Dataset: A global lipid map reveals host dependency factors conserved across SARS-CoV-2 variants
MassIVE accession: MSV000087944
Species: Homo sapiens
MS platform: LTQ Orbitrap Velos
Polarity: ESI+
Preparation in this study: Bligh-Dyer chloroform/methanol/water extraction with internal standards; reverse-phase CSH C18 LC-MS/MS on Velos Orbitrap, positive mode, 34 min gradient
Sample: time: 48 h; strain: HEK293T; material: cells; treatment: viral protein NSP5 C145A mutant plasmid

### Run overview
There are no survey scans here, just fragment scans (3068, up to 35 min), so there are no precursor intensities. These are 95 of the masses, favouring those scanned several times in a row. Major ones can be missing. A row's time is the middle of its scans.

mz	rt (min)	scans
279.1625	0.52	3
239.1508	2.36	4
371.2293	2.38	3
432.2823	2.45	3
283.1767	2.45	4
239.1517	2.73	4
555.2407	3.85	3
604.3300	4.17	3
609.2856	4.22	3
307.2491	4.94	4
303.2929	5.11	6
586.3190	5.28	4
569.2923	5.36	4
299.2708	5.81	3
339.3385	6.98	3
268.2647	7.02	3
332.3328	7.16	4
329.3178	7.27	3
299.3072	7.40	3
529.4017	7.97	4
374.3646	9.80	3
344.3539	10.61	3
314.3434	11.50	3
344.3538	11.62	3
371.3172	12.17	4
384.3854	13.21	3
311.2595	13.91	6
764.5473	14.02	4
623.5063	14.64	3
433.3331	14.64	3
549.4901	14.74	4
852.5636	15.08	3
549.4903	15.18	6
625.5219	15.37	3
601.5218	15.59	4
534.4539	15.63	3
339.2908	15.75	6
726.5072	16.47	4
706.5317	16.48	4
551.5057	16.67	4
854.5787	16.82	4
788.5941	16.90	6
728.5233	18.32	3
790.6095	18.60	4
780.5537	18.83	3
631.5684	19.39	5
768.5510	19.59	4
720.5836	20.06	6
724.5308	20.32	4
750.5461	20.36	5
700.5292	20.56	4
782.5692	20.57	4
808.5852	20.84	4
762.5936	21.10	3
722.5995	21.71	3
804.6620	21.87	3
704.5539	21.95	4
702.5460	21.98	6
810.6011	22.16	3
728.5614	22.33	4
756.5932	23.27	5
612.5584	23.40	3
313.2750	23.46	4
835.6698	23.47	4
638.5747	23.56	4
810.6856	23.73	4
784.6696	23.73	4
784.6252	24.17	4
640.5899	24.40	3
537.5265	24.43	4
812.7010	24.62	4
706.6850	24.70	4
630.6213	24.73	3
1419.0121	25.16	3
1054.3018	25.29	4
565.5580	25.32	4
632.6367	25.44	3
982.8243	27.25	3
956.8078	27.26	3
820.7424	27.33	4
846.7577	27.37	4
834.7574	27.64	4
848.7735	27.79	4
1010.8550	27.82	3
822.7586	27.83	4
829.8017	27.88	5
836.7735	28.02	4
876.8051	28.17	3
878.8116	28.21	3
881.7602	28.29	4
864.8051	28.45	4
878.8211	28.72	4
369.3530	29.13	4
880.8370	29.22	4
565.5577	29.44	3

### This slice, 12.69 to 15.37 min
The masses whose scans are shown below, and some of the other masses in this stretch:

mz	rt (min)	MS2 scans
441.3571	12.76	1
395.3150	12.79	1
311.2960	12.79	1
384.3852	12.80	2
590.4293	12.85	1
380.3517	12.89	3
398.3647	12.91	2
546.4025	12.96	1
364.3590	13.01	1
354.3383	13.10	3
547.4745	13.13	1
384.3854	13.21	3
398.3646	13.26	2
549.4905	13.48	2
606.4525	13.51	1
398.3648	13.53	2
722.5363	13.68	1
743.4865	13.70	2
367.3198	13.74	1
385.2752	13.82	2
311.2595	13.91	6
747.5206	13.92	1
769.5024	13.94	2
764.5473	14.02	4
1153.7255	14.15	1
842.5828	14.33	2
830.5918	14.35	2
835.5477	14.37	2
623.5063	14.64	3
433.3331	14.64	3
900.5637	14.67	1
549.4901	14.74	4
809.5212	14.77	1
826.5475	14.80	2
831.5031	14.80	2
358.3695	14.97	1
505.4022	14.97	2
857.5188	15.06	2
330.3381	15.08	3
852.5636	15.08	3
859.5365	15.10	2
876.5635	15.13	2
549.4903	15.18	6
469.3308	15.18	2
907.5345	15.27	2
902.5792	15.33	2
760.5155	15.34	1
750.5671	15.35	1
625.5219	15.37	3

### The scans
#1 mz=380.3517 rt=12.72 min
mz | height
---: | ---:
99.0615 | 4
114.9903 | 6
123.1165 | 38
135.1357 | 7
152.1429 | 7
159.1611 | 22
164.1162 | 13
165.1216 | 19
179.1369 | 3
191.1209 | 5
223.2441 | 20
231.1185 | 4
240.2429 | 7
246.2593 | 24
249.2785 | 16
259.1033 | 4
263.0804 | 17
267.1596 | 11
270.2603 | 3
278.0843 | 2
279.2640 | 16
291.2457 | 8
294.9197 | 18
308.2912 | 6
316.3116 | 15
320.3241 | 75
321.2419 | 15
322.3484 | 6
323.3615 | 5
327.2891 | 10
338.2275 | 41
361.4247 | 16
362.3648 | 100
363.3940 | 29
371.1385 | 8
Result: Best ion formula, uncertain: C22H47NNaO2+. Another ion of the same compound would help confirm this. Some main peaks are unassigned, so the spectrum may be mixed.

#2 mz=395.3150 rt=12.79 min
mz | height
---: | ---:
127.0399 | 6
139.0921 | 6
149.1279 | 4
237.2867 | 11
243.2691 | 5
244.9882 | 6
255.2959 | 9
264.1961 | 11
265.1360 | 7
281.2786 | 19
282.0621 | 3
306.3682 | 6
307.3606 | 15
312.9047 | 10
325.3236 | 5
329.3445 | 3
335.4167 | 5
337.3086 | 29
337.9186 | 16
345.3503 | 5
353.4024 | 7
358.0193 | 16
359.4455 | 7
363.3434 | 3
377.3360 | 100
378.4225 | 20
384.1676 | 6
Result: Best ion formula, uncertain: C22H44NaO4+. Another ion of the same compound would help confirm this. Some main peaks are unassigned, so the spectrum may be mixed.

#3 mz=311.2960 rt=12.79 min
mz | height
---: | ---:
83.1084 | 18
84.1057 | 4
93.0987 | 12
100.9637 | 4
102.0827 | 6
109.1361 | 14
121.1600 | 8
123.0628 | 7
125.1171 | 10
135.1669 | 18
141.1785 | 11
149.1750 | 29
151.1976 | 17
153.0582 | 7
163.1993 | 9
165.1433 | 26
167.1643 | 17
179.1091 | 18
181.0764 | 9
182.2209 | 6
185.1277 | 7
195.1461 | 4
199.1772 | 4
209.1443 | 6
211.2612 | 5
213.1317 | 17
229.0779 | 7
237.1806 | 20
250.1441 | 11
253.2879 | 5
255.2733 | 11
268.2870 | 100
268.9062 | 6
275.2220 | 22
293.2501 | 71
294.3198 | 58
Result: Best ion formula, uncertain: C20H39O2+. A better scan would help confirm this. Some main peaks are unassigned, so the spectrum may be mixed.

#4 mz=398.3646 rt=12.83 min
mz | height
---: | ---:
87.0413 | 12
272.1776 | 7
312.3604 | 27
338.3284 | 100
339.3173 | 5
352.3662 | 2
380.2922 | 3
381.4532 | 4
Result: The ion is C24H48NO3+. A better scan would help confirm this. Some main peaks are unassigned, so the spectrum may be mixed.

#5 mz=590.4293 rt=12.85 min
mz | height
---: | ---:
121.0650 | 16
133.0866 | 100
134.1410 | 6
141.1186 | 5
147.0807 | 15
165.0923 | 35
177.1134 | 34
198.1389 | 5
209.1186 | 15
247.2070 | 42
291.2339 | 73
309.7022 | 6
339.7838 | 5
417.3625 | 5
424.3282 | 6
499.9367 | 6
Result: Assigned ions: 291.2339 C19H31O2+, 247.2070 C17H27O+, 165.0923 C10H13O2+. Tentatively CCCCCCCCCc1ccc(OCCOCCOCCOCCOCCOCCOCCOCCO)cc1 or a related isomer (C31H56O9, [M+NH4]+).
Ranked candidates for C31H56O9 [M+NH4]+:
- CCCCCCCCCc1ccc(OCCOCCOCCOCCOCCOCCOCCOCCO)cc1, p=0.34
- CCC(C)CCC(CC)c1ccc(OCCOCCOCCOCCOCCOCCOCCOCCO)cc1, p=0.04
- CCCCCCC(C)(C)c1ccc(OCCOCCOCCOCCOCCOCCOCCOCCO)cc1, p=0.04
- CCCCC(CCCC)c1ccc(OCCOCCOCCOCCOCCOCCOCCOCCO)cc1, p=0.03
- not listed, p=0.55

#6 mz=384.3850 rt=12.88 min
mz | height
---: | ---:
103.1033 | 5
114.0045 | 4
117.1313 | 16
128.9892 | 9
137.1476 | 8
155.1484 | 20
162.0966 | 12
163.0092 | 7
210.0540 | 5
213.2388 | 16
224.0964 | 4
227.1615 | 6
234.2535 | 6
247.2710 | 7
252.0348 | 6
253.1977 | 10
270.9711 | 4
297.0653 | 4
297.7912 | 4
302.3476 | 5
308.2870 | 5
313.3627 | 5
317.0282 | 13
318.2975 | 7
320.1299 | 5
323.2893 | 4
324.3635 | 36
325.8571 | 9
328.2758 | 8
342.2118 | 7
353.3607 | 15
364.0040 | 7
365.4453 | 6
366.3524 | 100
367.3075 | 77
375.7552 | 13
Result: Neutral losses: C2H4O2 to 324.3635. The ion is C24H50NO2+.

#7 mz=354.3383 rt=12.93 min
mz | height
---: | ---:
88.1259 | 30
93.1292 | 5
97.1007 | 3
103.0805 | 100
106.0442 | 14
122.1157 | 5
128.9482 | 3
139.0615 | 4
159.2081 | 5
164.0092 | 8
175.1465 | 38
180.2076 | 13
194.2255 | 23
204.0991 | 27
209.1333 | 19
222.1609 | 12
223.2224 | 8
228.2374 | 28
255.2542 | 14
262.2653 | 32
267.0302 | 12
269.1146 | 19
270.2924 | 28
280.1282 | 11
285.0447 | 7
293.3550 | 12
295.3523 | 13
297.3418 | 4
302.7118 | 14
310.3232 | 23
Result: Best ion formula, uncertain: C22H44NO2+. Some main peaks are unassigned, so the spectrum may be mixed.

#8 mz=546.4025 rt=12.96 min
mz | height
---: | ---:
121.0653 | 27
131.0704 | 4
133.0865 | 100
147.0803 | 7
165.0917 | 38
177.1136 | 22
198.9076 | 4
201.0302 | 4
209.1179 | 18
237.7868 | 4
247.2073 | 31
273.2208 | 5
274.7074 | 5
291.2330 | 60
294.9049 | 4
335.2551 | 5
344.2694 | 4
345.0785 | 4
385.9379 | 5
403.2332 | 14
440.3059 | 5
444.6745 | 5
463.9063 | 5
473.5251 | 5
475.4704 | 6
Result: Fragment formulas: 291.2330 C19H31O2+, 247.2073 C17H27O+, 165.0917 C10H13O2+. Tentatively CCCCCCCCCc1ccc(OCCOCCOCCOCCOCCOCCOCCO)cc1 or a related isomer (C29H52O8, [M+NH4]+).
Ranked candidates for C29H52O8 [M+NH4]+:
- CCCCCCCCCc1ccc(OCCOCCOCCOCCOCCOCCOCCO)cc1, p=0.21
- CCCCCCC(C)(C)c1ccc(OCCOCCOCCOCCOCCOCCOCCO)cc1, p=0.17
- not listed, p=0.62

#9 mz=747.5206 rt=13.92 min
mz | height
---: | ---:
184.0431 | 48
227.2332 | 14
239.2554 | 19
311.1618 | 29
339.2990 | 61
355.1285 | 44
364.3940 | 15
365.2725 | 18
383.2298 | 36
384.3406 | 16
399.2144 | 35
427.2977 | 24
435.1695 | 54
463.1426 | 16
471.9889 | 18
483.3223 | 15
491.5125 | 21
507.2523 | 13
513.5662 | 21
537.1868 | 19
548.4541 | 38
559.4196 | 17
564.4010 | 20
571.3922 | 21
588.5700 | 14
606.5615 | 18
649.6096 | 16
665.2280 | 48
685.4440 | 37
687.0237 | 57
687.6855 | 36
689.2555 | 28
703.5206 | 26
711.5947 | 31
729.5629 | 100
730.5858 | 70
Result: Best ion formula, uncertain: C40H76O10P+. Another ion of the same compound would help confirm this.

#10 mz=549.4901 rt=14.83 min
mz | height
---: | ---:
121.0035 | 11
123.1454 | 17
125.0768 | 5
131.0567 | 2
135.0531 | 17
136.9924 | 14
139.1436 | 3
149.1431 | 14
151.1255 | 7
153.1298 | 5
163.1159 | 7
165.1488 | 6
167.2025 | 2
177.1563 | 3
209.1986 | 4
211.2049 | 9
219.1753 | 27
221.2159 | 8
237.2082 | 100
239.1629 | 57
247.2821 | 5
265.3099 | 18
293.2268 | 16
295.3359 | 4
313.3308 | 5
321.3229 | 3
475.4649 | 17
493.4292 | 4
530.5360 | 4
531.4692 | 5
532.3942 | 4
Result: The ion is C35H65O4+. A better scan would help confirm this. Some main peaks are unassigned, so the spectrum may be mixed.

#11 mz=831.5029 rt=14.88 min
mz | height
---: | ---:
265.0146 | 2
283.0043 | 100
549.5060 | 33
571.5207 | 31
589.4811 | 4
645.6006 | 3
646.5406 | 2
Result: Best ion formula, uncertain: C41H77NaO13P+. A better scan would help confirm this.

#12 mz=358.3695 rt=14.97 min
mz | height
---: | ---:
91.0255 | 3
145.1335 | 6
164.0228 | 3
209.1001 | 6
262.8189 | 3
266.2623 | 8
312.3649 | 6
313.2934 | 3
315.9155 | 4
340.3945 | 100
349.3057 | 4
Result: The ion is C22H48NO2+.

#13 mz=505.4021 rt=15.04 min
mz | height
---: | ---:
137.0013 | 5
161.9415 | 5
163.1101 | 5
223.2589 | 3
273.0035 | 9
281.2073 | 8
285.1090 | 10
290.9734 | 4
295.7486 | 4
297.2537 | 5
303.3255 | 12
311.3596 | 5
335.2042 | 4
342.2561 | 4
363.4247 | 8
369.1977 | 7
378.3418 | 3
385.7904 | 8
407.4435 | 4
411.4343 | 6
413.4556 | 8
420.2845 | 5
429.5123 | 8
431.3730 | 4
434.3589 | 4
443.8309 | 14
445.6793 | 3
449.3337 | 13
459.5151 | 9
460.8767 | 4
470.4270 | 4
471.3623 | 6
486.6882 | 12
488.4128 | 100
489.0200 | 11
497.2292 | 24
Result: Best ion formula, uncertain: C30H53N2O4+. A better scan would help confirm this. Some main peaks are unassigned, so the spectrum may be mixed.

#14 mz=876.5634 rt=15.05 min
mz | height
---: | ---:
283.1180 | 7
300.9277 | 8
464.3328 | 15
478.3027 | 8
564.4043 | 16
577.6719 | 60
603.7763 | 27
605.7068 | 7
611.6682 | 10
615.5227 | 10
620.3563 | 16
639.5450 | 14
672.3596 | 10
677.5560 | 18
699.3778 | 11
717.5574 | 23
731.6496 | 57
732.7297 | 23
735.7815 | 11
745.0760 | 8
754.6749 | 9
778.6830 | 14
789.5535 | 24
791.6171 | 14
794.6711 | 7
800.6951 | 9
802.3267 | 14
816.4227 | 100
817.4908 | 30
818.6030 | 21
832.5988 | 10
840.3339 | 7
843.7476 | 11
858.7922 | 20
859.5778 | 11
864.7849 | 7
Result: Neutral losses: C3H9N to 817.4908. Fragment formulas: 817.4908 C42H74O13P+, 615.5227 C36H71O7+, 564.4043 C29H59NO7P+, 464.3328 C34H42N+. Best ion formula, uncertain: C45H83NO13P+. Some main peaks are unassigned, so the spectrum may be mixed.

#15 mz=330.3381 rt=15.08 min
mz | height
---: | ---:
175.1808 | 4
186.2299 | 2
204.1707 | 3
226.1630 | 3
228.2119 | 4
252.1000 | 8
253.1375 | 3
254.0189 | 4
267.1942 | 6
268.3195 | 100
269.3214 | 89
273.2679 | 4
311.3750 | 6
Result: The ion is C20H44NO2+.

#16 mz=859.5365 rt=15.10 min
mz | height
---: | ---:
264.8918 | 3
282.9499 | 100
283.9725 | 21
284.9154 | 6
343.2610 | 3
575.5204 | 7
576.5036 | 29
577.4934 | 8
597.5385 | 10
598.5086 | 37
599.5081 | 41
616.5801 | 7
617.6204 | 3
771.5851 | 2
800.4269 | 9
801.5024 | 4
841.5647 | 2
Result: Assigned product ions: 599.5081 C39H67O4+, 597.5385 C37H74O3P+, 282.9499 C6H4O11P+. Best ion formula, uncertain: C45H80O13P+.

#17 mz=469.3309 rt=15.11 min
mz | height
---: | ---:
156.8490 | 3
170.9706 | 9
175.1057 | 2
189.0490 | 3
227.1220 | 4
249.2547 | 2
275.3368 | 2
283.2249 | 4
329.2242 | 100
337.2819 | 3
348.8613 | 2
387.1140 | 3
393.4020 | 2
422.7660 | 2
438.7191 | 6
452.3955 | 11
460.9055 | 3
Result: Best ion formula, uncertain: C28H46NaO4+. A better scan would help confirm this.

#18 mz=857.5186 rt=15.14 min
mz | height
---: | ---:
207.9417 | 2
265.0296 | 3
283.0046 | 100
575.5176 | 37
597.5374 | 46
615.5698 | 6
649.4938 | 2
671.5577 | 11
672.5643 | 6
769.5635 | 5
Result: Best ion formula, uncertain: C43H79NaO13P+. A better scan would help confirm this.

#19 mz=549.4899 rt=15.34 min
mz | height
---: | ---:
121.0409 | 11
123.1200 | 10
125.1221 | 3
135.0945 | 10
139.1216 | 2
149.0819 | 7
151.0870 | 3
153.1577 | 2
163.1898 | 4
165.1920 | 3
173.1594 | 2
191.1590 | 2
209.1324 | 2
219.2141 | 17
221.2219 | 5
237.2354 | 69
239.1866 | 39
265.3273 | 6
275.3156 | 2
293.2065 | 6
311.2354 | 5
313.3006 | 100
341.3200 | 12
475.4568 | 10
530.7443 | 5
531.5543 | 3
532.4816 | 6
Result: The ion is C35H65O4+. A better scan would help confirm this. Some main peaks are unassigned, so the spectrum may be mixed.

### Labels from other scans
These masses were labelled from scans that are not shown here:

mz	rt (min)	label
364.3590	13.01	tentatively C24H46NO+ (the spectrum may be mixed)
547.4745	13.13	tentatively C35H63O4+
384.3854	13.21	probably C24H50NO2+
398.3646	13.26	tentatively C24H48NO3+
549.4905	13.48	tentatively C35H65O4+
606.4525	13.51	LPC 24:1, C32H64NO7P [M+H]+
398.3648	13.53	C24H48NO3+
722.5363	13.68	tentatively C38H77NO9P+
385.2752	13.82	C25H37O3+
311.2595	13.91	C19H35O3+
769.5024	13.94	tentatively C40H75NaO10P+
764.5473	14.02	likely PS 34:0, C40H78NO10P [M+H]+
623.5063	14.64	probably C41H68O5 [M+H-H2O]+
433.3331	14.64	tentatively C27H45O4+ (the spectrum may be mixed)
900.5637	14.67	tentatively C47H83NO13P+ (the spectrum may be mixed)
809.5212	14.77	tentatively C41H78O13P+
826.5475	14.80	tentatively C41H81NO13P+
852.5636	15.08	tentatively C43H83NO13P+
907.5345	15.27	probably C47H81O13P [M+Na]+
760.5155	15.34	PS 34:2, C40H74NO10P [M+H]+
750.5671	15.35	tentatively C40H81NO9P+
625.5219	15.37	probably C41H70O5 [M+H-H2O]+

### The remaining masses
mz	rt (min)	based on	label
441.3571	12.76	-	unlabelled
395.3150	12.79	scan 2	tentatively C22H44NaO4+ (the spectrum may be mixed)
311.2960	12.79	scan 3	tentatively C20H39O2+ (the spectrum may be mixed)
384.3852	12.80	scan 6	probably C24H50NO2+
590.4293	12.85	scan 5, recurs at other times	tentatively CCCCCCCCCc1ccc(OCCOCCOCCOCCOCCOCCOCCOCCO)cc1 or an isomer, C31H56O9 [M+NH4]+, usually a lab contaminant (perhaps background, or a peak's tail)
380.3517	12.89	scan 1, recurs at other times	tentatively C22H47NNaO2+ (the spectrum may be mixed) (perhaps background, or a peak's tail)
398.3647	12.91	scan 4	probably C24H48NO3+ (the spectrum may be mixed)
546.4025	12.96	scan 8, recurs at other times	tentatively CCCCCCCCCc1ccc(OCCOCCOCCOCCOCCOCCOCCO)cc1 or an isomer, C29H52O8 [M+NH4]+, usually a lab contaminant (perhaps background, or a peak's tail)
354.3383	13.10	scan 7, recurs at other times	tentatively C22H44NO2+ (the spectrum may be mixed) (perhaps background, or a peak's tail)
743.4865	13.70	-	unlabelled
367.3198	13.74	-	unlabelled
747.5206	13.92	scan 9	tentatively C40H76O10P+
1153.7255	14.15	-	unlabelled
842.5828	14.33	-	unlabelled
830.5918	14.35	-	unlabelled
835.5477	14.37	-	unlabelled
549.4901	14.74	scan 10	probably C35H65O4+ (the spectrum may be mixed)
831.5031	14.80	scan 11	tentatively C41H77NaO13P+
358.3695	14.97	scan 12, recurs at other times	probably C22H48NO2+ (perhaps background, or a peak's tail)
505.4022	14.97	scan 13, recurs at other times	tentatively C30H53N2O4+ (the spectrum may be mixed) (perhaps background, or a peak's tail)
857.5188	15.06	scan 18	tentatively C43H79NaO13P+
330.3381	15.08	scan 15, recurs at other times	probably C20H44NO2+ (perhaps background, or a peak's tail)
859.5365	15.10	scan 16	tentatively C45H80O13P+
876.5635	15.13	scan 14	tentatively C45H83NO13P+ (the spectrum may be mixed)
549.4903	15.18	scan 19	probably C35H65O4+ (the spectrum may be mixed)
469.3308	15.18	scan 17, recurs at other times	tentatively C28H46NaO4+ (perhaps background, or a peak's tail)
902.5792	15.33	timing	probably [M+NH4]+ of the molecule that gives 907.5345 (C47H81O13P)

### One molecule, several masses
- At 15.27 min, 2 masses probably come from one molecule, C47H81O13P: 907.5345 [M+Na]+ and 902.5792 [M+NH4]+.